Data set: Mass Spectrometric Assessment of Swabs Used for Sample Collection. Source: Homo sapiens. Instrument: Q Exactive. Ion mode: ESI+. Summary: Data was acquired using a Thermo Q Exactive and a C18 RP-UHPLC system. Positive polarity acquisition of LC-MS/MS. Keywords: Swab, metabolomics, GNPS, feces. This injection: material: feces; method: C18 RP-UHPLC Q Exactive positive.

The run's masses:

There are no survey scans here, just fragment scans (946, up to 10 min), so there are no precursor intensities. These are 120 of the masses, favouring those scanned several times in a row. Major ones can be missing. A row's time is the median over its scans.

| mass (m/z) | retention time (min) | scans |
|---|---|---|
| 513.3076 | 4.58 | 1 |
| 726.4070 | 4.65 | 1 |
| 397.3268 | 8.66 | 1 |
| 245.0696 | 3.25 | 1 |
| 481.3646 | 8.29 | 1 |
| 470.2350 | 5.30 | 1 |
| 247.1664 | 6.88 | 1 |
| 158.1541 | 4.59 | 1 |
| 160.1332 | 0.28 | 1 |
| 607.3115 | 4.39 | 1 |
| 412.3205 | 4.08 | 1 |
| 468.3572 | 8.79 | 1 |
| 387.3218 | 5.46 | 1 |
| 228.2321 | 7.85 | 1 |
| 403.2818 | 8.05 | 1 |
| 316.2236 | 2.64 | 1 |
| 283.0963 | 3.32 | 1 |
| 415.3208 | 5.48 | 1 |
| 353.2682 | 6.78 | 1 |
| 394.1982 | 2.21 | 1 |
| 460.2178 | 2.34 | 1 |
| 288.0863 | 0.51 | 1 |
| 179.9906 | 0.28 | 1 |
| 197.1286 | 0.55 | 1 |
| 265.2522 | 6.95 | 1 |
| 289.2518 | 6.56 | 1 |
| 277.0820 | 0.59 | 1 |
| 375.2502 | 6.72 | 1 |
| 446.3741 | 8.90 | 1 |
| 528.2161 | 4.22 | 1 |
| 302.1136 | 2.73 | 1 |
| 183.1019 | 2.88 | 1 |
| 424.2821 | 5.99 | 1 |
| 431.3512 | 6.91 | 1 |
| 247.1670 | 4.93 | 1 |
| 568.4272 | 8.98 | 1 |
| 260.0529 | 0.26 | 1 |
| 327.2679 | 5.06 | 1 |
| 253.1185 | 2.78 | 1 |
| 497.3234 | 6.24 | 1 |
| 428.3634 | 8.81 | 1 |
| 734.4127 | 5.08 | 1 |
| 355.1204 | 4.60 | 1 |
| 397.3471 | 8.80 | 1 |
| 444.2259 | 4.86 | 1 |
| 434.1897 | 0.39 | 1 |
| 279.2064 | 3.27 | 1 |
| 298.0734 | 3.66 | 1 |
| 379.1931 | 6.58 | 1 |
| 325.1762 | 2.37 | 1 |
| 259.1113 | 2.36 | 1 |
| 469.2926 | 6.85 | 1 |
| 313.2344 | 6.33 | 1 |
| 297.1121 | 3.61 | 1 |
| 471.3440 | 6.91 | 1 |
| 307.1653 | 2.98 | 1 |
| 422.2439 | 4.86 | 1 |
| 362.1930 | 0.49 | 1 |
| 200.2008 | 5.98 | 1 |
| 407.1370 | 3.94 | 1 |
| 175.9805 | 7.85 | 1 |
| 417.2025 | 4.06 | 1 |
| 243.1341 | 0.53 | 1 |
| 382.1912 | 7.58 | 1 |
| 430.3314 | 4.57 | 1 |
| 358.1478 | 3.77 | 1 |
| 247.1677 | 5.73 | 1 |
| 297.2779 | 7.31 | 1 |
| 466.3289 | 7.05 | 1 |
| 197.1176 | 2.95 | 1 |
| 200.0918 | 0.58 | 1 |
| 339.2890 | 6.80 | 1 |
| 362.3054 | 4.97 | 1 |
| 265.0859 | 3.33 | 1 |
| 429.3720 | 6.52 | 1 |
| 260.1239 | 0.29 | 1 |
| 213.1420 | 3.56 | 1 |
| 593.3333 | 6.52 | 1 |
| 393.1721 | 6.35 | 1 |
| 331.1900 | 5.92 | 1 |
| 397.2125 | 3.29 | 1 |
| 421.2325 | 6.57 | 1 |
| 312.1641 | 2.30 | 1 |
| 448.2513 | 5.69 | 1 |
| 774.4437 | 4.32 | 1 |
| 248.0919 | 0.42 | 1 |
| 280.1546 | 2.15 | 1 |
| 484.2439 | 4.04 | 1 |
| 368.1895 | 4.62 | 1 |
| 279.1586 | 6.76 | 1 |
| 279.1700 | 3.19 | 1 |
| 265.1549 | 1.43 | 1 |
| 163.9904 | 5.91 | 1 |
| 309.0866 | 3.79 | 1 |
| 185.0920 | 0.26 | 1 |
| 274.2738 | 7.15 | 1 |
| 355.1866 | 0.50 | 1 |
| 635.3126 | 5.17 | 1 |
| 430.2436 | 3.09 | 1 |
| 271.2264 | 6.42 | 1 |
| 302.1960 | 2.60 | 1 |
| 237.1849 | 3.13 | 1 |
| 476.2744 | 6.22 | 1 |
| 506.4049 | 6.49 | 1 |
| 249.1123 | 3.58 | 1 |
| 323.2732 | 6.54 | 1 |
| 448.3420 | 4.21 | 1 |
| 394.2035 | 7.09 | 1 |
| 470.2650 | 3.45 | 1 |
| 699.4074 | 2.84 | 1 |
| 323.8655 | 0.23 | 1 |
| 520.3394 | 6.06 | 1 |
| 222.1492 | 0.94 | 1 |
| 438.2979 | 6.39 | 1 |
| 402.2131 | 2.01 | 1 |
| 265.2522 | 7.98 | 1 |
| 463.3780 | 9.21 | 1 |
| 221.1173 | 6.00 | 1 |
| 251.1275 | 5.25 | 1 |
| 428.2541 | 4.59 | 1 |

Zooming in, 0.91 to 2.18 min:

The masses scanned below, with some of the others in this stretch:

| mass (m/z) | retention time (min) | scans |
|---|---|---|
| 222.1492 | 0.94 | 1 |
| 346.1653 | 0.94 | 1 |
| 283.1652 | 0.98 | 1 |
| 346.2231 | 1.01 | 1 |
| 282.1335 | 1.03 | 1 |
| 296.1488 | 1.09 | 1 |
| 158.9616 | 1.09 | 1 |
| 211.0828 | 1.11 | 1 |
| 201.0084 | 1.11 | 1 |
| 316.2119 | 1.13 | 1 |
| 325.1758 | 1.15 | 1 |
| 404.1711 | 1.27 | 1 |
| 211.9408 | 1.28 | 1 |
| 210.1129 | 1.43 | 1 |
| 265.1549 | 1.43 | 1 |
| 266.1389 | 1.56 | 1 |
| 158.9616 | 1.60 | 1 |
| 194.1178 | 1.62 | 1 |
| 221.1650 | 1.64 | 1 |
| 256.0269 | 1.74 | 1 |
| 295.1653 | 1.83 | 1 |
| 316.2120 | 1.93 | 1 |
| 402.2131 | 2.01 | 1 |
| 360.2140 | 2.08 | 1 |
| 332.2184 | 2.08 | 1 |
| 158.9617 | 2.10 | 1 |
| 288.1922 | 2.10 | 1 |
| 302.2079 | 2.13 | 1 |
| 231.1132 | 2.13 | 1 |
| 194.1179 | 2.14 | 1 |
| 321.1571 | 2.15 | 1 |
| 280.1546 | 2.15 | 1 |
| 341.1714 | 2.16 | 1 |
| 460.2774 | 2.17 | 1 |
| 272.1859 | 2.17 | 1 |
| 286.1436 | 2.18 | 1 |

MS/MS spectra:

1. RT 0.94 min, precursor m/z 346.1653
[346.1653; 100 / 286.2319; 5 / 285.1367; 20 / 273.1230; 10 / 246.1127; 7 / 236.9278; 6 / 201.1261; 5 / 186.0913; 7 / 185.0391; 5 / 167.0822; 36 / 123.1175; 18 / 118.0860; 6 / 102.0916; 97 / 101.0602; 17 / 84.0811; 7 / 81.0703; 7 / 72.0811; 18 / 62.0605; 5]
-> Fragments with one fitting formula: 123.1175 C9H15+, 118.0860 C5H12NO2+, 101.0602 C5H9O2+, 84.0811 C5H10N+, 81.0703 C6H9+, 72.0811 C4H10N+.

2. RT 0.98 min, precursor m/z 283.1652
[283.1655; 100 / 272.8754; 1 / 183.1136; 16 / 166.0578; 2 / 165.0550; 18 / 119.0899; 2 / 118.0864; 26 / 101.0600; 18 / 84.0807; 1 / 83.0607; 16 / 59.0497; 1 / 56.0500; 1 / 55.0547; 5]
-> Tentative formulas, best first: C14H23N2O4+ 0.86. If right, neutral C14H22N2O4, [M+H]+. If C14H23N2O4+: peaks explained: 183.1136 C9H15N2O2+, 165.0550 C9H9O3+, 118.0864 C5H12NO2+, 101.0600 C5H9O2+, 84.0807 C5H10N+, 83.0607 C4H7N2+, 59.0497 C3H7O+, 56.0500 C3H6N+, 55.0547 C4H7+.

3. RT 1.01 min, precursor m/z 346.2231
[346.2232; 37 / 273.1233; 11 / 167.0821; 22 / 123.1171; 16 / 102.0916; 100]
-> C17H32NO6+; most likely C17H31NO6 as [M+H]+. No structure assigned. Confidence 0.96.
Candidates for C17H31NO6 [M+H]+, with the chance of each:
CC1(C)CC(OC(=O)CCC(=O)OCCO)CC(C)(C)N1CCO (in silico) (16%)
CC1(C)CC(OCCOC(=O)CCC(=O)O)CC(C)(C)N1CCO (in silico) (5%)
not listed (79%)
Peak assignments:
346.2232 C17H32NO6+ (precursor)
123.1171 C9H15+
102.0916 C5H12NO+

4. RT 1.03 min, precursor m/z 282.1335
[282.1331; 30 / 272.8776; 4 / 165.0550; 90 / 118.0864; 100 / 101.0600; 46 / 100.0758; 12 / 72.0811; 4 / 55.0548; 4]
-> Best ion formula, uncertain: C14H20NO5+. Confidence 0.64.
Peak assignments:
282.1331 C14H20NO5+ (precursor)
165.0550 C9H9O3+
118.0864 C5H12NO2+
101.0600 C5H9O2+
100.0758 C5H10NO+
72.0811 C4H10N+
55.0548 C4H7+

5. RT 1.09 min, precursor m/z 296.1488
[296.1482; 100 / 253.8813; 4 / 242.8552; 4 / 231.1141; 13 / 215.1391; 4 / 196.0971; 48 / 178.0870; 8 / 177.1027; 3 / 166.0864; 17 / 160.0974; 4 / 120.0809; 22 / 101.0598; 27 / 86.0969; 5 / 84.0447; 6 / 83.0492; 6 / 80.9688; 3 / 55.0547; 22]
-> Best ion formula, uncertain: C15H22NO5+. Confidence 0.83.
Peak assignments:
296.1482 C15H22NO5+ (precursor)
196.0971 C10H14NO3+
178.0870 C10H12NO2+
166.0864 C9H12NO2+
160.0974 C7H14NO3+
120.0809 C8H10N+
101.0598 C5H9O2+
86.0969 C5H12N+
84.0447 C4H6NO+
83.0492 C5H7O+
55.0547 C4H7+

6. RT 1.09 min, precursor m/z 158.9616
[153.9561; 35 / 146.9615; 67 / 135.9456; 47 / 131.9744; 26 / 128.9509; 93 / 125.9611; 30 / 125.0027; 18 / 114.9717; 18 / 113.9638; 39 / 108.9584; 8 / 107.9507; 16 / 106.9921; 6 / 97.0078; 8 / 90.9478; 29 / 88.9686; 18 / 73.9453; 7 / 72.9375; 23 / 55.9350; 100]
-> Likely salt cluster ion. Confidence 0.80.

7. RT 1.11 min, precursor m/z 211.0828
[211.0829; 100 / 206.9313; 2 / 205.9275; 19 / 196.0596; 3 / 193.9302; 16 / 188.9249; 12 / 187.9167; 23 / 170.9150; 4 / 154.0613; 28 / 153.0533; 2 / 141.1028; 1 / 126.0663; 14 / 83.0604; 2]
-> [M+H]+ of C8H10N4O3; a weak lead is 1,3,7-trimethyluric acid, Cn1c(=O)c2c(nc(O)n2C)n(C)c1=O or something close to it.

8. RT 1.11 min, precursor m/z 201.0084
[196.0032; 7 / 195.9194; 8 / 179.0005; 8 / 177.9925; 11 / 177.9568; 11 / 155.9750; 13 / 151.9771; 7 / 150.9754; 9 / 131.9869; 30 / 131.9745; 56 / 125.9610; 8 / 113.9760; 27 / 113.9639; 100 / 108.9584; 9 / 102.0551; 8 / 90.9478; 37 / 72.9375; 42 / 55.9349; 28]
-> Likely inorganic or metal-containing ion. Confidence 0.80.

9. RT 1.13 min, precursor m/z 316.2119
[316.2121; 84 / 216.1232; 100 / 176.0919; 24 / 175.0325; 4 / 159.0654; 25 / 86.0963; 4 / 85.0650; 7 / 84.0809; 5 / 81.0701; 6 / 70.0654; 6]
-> [M+H]+ of C16H29NO5; best candidate, uncertain: COC(=O)CCC(=O)OCCN1C(C)(C)CC(O)CC1(C)C. Confidence 0.64.
Candidates for C16H29NO5 [M+H]+, with the chance of each:
COC(=O)CCC(=O)OCCN1C(C)(C)CC(O)CC1(C)C (64%)
C=C(CC(=O)OC)OOCCN1C(C)(C)CC(O)CC1(C)C (6%)
COC(=O)CCC(=O)OCCN1C(C)(C)CCC(O)C1(C)C (3%)
not listed (27%)
Peak assignments:
316.2121 C16H30NO5+ (precursor)
216.1232 C10H18NO4+
176.0919 C7H14NO4+
159.0654 C7H11O4+
86.0963 C5H12N+
85.0650 C5H9O+
84.0809 C5H10N+
81.0701 C6H9+
70.0654 C4H8N+

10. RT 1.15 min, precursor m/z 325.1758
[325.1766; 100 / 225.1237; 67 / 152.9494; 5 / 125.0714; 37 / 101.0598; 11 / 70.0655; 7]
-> Tentative formulas, best first: C16H25N2O5+ 0.65. If right, neutral C16H24N2O5, [M+H]+. If C16H25N2O5+: peaks explained: 225.1237 C11H17N2O3+, 125.0714 C6H9N2O+, 101.0598 C5H9O2+, 70.0655 C4H8N+.

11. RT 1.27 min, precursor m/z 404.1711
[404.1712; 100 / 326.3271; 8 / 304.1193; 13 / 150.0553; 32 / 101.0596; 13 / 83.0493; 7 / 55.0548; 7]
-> Best ion formula, uncertain: C21H26NO7+. Confidence 0.69.
Peak assignments:
404.1712 C21H26NO7+ (precursor)
304.1193 C16H18NO5+
150.0553 C8H8NO2+
101.0596 C5H9O2+
83.0493 C5H7O+
55.0548 C4H7+

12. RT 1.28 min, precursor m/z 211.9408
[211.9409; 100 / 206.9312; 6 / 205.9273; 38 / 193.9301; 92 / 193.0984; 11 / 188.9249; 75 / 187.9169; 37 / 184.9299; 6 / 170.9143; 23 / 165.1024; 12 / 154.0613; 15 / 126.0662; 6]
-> Likely inorganic or metal-containing ion. Confidence 0.80.

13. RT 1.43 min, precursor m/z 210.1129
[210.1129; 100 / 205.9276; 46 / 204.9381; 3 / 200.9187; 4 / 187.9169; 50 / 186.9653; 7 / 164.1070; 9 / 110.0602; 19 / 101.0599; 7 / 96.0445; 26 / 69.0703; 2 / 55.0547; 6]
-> Composition C11H16NO3+; not identified further. This scan alone may not settle the call.

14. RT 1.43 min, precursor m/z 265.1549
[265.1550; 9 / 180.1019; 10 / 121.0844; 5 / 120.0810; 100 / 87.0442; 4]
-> Level 2: Phenylalanylvaline | C14H20N2O3 | [M+H]+ | CC(C)C(NC(=O)C(N)Cc1ccccc1)C(=O)O A positional isomer or stereoisomer could give the same spectrum.
Peak assignments:
265.1550 C14H21N2O3+ (precursor)
120.0810 C8H10N+ phenylalanine immonium

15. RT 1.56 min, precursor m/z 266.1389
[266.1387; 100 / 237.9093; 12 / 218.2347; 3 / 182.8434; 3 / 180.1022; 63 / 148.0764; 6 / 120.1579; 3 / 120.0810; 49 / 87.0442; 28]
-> Composition C14H20NO4+; not identified further. Confidence 1.00.
Peak assignments:
266.1387 C14H20NO4+ (precursor)
180.1022 C10H14NO2+ (loss of C4H6O2)
148.0764 C9H10NO+
120.0810 C8H10N+
87.0442 C4H7O2+

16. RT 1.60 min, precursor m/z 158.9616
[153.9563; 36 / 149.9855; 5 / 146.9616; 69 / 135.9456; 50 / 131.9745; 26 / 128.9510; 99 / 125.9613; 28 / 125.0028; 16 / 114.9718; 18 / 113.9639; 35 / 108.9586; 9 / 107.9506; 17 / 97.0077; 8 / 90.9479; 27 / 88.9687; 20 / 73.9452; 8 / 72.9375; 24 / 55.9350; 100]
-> Likely salt cluster ion. Confidence 0.80.

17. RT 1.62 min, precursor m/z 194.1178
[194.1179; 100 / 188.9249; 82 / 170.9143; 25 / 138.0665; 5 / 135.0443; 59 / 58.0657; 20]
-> C11H16NO2+; most likely C11H16NO2 as [M]+. No structure assigned.

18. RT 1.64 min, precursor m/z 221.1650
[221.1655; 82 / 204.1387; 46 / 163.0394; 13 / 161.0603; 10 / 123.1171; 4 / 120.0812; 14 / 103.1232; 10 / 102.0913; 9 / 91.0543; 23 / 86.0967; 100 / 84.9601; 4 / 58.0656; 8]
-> C13H21N2O+; most likely C13H20N2O as [M+H]+. No structure assigned. Confidence 0.97.
Candidates for C13H20N2O [M+H]+, with the chance of each:
N-(5-aminopentyl)-2-phenylacetamide, NCCCCCNC(=O)Cc1ccccc1 (in silico) (23%)
not listed (77%)
Peak assignments:
221.1655 C13H21N2O+ (precursor)
204.1387 C13H18NO+ (loss of NH3)
123.1171 C9H15+ (loss of C4H6N2O)
120.0812 C8H10N+
103.1232 C5H15N2+
102.0913 C5H12NO+
91.0543 C7H7+
86.0967 C5H12N+
58.0656 C3H8N+

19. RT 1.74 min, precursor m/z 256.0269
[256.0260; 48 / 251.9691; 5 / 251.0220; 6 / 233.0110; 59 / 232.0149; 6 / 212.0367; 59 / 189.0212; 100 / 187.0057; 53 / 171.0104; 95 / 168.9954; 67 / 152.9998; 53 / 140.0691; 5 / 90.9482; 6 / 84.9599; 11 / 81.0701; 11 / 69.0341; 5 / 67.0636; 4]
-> Reads as iron adduct ion (FeC9H14NO4+). Confidence 0.75.

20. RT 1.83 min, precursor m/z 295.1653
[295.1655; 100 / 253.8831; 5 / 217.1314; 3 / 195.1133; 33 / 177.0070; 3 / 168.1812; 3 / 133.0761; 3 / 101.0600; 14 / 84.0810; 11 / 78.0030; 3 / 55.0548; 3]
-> C15H23N2O4+; most likely C15H22N2O4 as [M+H]+. No structure assigned. Confidence 0.82.
Peak assignments:
295.1655 C15H23N2O4+ (precursor)
195.1133 C10H15N2O2+
133.0761 C8H9N2+
101.0600 C5H9O2+
84.0810 C5H10N+
55.0548 C4H7+

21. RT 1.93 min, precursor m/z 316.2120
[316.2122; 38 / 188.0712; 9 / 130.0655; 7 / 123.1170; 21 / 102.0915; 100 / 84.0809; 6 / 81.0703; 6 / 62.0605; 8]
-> C16H30NO5+; most likely C16H29NO5 as [M+H]+. No structure assigned. Confidence 0.89. Class: Fatty Acyls.
Candidates for C16H29NO5 [M+H]+, with the chance of each:
COC(=O)CCC(=O)OCCN1C(C)(C)CC(O)CC1(C)C (11%)
CC1(C)CC(OC(=O)CCCC(=O)O)CC(C)(C)N1CCO (in silico) (3%)
COC(=O)CCC(=O)OC1CC(C)(C)N(CCO)C(C)(C)C1 (in silico) (3%)
not listed (83%)
Peak assignments:
316.2122 C16H30NO5+ (precursor)
130.0655 C9H8N+
123.1170 C9H15+
102.0915 C5H12NO+
84.0809 C5H10N+
81.0703 C6H9+
62.0605 C2H8NO+

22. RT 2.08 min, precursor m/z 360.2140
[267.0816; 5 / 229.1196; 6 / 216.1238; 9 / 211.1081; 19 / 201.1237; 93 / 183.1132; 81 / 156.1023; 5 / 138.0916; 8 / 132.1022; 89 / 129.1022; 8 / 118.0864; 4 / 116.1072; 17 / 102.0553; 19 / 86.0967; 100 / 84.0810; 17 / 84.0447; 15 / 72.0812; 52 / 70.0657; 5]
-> [M+H]+ of C16H29N3O6; a weak lead is Glu-Val-Leu, CC(C)CC(NC(=O)C(NC(=O)C(N)CCC(=O)O)C(C)C)C(=O)O or something close to it. Confidence 0.52.
Candidates for C16H29N3O6 [M+H]+, with the chance of each:
Glu-Val-Leu, CC(C)CC(NC(=O)C(NC(=O)C(N)CCC(=O)O)C(C)C)C(=O)O (36%)
Glu-Val-Ile, CCC(C)C(NC(=O)C(NC(=O)C(N)CCC(=O)O)C(C)C)C(=O)O (5%)
not listed (59%)
Peak assignments:
229.1196 C10H17N2O4+
216.1238 C10H18NO4+
211.1081 C10H15N2O3+
201.1237 C9H17N2O3+
183.1132 C9H15N2O2+
156.1023 C8H14NO2+
138.0916 C8H12NO+
132.1022 C6H14NO2+
129.1022 C6H13N2O+
118.0864 C5H12NO2+
116.1072 C6H14NO+
102.0553 C4H8NO2+
86.0967 C5H12N+
84.0810 C5H10N+
84.0447 C4H6NO+
72.0812 C4H10N+
70.0657 C4H8N+

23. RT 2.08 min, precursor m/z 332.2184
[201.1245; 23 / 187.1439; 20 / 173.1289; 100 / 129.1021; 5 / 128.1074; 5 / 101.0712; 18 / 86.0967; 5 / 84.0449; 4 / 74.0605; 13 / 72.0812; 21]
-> C15H30N3O5+; most likely C15H29N3O5 as [M+H]+. No structure assigned. Confidence 0.98. Class: Carboxylic acids and derivatives.
Candidates for C15H29N3O5 [M+H]+, with the chance of each:
Thr-Val-Ile, CCC(C)C(NC(=O)C(NC(=O)C(N)C(C)O)C(C)C)C(=O)O (19%)
Thr-Val-Leu, CC(C)CC(NC(=O)C(NC(=O)C(N)C(C)O)C(C)C)C(=O)O (17%)
not listed (64%)
Peak assignments:
201.1245 C9H17N2O3+
187.1439 C9H19N2O2+
173.1289 C8H17N2O2+
129.1021 C6H13N2O+
128.1074 C7H14NO+
101.0712 C4H9N2O+
86.0967 C5H12N+
84.0449 C4H6NO+
74.0605 C3H8NO+
72.0812 C4H10N+

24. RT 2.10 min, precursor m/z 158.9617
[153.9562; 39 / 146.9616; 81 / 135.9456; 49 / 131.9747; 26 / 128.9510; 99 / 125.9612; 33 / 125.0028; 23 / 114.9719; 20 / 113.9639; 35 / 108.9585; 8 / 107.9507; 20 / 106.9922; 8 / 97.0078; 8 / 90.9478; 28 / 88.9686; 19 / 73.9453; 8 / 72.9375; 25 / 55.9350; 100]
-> Likely salt cluster ion. Confidence 0.80.

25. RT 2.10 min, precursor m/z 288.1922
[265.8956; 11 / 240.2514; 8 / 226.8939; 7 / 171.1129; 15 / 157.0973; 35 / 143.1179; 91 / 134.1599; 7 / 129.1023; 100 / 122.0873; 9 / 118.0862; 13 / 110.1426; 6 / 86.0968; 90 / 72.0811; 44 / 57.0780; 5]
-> C13H26N3O4+; most likely C13H25N3O4 as [M+H]+. No structure assigned. Confidence 0.94.
Candidates for C13H25N3O4 [M+H]+, with the chance of each:
Gly-Val-Leu, CC(C)CC(NC(=O)C(NC(=O)CN)C(C)C)C(=O)O (31%)
Gly-Val-Ile, CCC(C)C(NC(=O)C(NC(=O)CN)C(C)C)C(=O)O (7%)
not listed (62%)
Peak assignments:
171.1129 C8H15N2O2+
157.0973 C7H13N2O2+
143.1179 C7H15N2O+
129.1023 C6H13N2O+
118.0862 C5H12NO2+
86.0968 C5H12N+
72.0811 C4H10N+

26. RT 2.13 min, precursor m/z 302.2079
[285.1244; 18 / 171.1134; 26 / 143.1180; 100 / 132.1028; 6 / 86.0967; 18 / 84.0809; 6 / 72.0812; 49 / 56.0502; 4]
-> C14H28N3O4+; most likely C14H27N3O4 as [M+H]+. No structure assigned. Confidence 0.97.
Candidates for C14H27N3O4 [M+H]+, with the chance of each:
Ala-Val-Ile, CCC(C)C(NC(=O)C(NC(=O)C(C)N)C(C)C)C(=O)O (17%)
Ala-Val-Leu, CC(C)CC(NC(=O)C(NC(=O)C(C)N)C(C)C)C(=O)O (12%)
not listed (71%)
Peak assignments:
171.1134 C8H15N2O2+
143.1180 C7H15N2O+
132.1028 C6H14NO2+
86.0967 C5H12N+
84.0809 C5H10N+
72.0812 C4H10N+
56.0502 C3H6N+

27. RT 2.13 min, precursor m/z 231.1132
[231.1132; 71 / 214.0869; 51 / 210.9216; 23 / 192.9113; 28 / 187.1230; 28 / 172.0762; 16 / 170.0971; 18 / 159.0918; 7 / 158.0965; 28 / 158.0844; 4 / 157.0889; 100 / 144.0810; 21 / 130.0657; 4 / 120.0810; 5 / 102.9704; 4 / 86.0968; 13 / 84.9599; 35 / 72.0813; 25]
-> [M+H]+ of C13H14N2O2; best candidate, uncertain: Tetrahydroharman-3-carboxylic acid, CC1NC(C(=O)O)Cc2c1[nH]c1ccccc21. Confidence 0.69.
Candidates for C13H14N2O2 [M+H]+, with the chance of each:
Tetrahydroharman-3-carboxylic acid, CC1NC(C(=O)O)Cc2c1[nH]c1ccccc21 (69%)
2-amino-3-(2-methylquinolin-4-yl)propanoic acid, Cc1cc(CC(N)C(=O)O)c2ccccc2n1 (4%)
not listed (27%)
Peak assignments:
231.1132 C13H15N2O2+ (precursor)
214.0869 C13H12NO2+ (loss of NH3)
187.1230 C12H15N2+ (loss of CO2)
172.0762 C11H10NO+ (loss of C2H5NO)
170.0971 C12H12N+ (loss of CH3NO2)
159.0918 C10H11N2+ (loss of C3H4O2)
158.0965 C11H12N+ (loss of C2H3NO2)
157.0889 C11H11N+•
144.0810 C10H10N+ (loss of C3H5NO2)
130.0657 C9H8N+
120.0810 C8H10N+
72.0813 C4H10N+

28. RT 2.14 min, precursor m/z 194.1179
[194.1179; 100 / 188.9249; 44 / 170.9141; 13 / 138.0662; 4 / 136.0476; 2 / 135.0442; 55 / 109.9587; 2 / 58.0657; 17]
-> C11H16NO2+; most likely C11H16NO2 as [M]+. No structure assigned. Confidence 0.84.
Candidates for C11H16NO2 [M]+, with the chance of each:
(4-carboxyphenyl)methyl-trimethylazanium, C[N+](C)(C)Cc1ccc(C(=O)O)cc1 (51%)
(3-carboxyphenyl)methyl-trimethylazanium, C[N+](C)(C)Cc1cccc(C(=O)O)c1 (3%)
not listed (46%)
Peak assignments:
194.1179 C11H16NO2+ (precursor)
135.0442 C8H7O2+ (loss of C3H9N)
58.0657 C3H8N+

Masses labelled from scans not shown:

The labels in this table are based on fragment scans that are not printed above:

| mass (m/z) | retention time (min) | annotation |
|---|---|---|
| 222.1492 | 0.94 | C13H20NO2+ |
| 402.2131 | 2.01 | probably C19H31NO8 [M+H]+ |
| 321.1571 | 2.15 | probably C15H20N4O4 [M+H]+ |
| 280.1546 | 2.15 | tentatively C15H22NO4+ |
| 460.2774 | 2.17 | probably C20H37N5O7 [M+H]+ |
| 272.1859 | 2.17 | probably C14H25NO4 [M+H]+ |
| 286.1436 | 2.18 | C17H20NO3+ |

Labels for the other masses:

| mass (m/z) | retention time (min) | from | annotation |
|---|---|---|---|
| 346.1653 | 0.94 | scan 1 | unknown |
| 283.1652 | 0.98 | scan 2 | unknown |
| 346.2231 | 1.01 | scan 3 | probably C17H31NO6 [M+H]+ |
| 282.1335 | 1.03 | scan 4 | tentatively C14H20NO5+ |
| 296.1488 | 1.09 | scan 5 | tentatively C15H22NO5+ |
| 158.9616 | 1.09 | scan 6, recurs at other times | probably a salt cluster ion (perhaps background, or a peak's tail) |
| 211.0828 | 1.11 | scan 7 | tentatively 1,3,7-trimethyluric acid or an isomer, C8H10N4O3 [M+H]+ |
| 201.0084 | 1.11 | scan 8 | probably an inorganic or metal-containing ion |
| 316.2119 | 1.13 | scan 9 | tentatively COC(=O)CCC(=O)OCCN1C(C)(C)CC(O)CC1(C)C, C16H29NO5 [M+H]+, usually a lab contaminant |
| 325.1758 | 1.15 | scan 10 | unknown |
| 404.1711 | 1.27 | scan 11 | tentatively C21H26NO7+ |
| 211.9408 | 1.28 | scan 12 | probably an inorganic or metal-containing ion |
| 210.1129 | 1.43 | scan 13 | probably C11H16NO3+ |
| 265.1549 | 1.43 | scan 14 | putatively Phenylalanylvaline, C14H20N2O3 [M+H]+ |
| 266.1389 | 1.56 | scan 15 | C14H20NO4+ |
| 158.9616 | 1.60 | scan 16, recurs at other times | probably a salt cluster ion (perhaps background, or a peak's tail) |
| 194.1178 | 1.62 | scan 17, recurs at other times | probably C11H16NO2 [M]+ (perhaps background, or a peak's tail) |
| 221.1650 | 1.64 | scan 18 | probably C13H20N2O [M+H]+ |
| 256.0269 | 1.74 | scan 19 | probably an iron adduct ion |
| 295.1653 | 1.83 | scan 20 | probably C15H22N2O4 [M+H]+ |
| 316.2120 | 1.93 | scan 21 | probably C16H29NO5 [M+H]+ |
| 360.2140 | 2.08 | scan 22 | tentatively Glu-Val-Leu or an isomer, C16H29N3O6 [M+H]+ |
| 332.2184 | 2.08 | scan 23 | probably C15H29N3O5 [M+H]+ |
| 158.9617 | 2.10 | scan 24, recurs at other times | probably a salt cluster ion (perhaps background, or a peak's tail) |
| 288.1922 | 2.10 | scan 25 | probably C13H25N3O4 [M+H]+ |
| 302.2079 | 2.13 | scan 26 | probably C14H27N3O4 [M+H]+ |
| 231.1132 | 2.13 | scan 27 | tentatively Tetrahydroharman-3-carboxylic acid, C13H14N2O2 [M+H]+ |
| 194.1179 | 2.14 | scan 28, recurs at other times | probably C11H16NO2 [M]+ (perhaps background, or a peak's tail) |
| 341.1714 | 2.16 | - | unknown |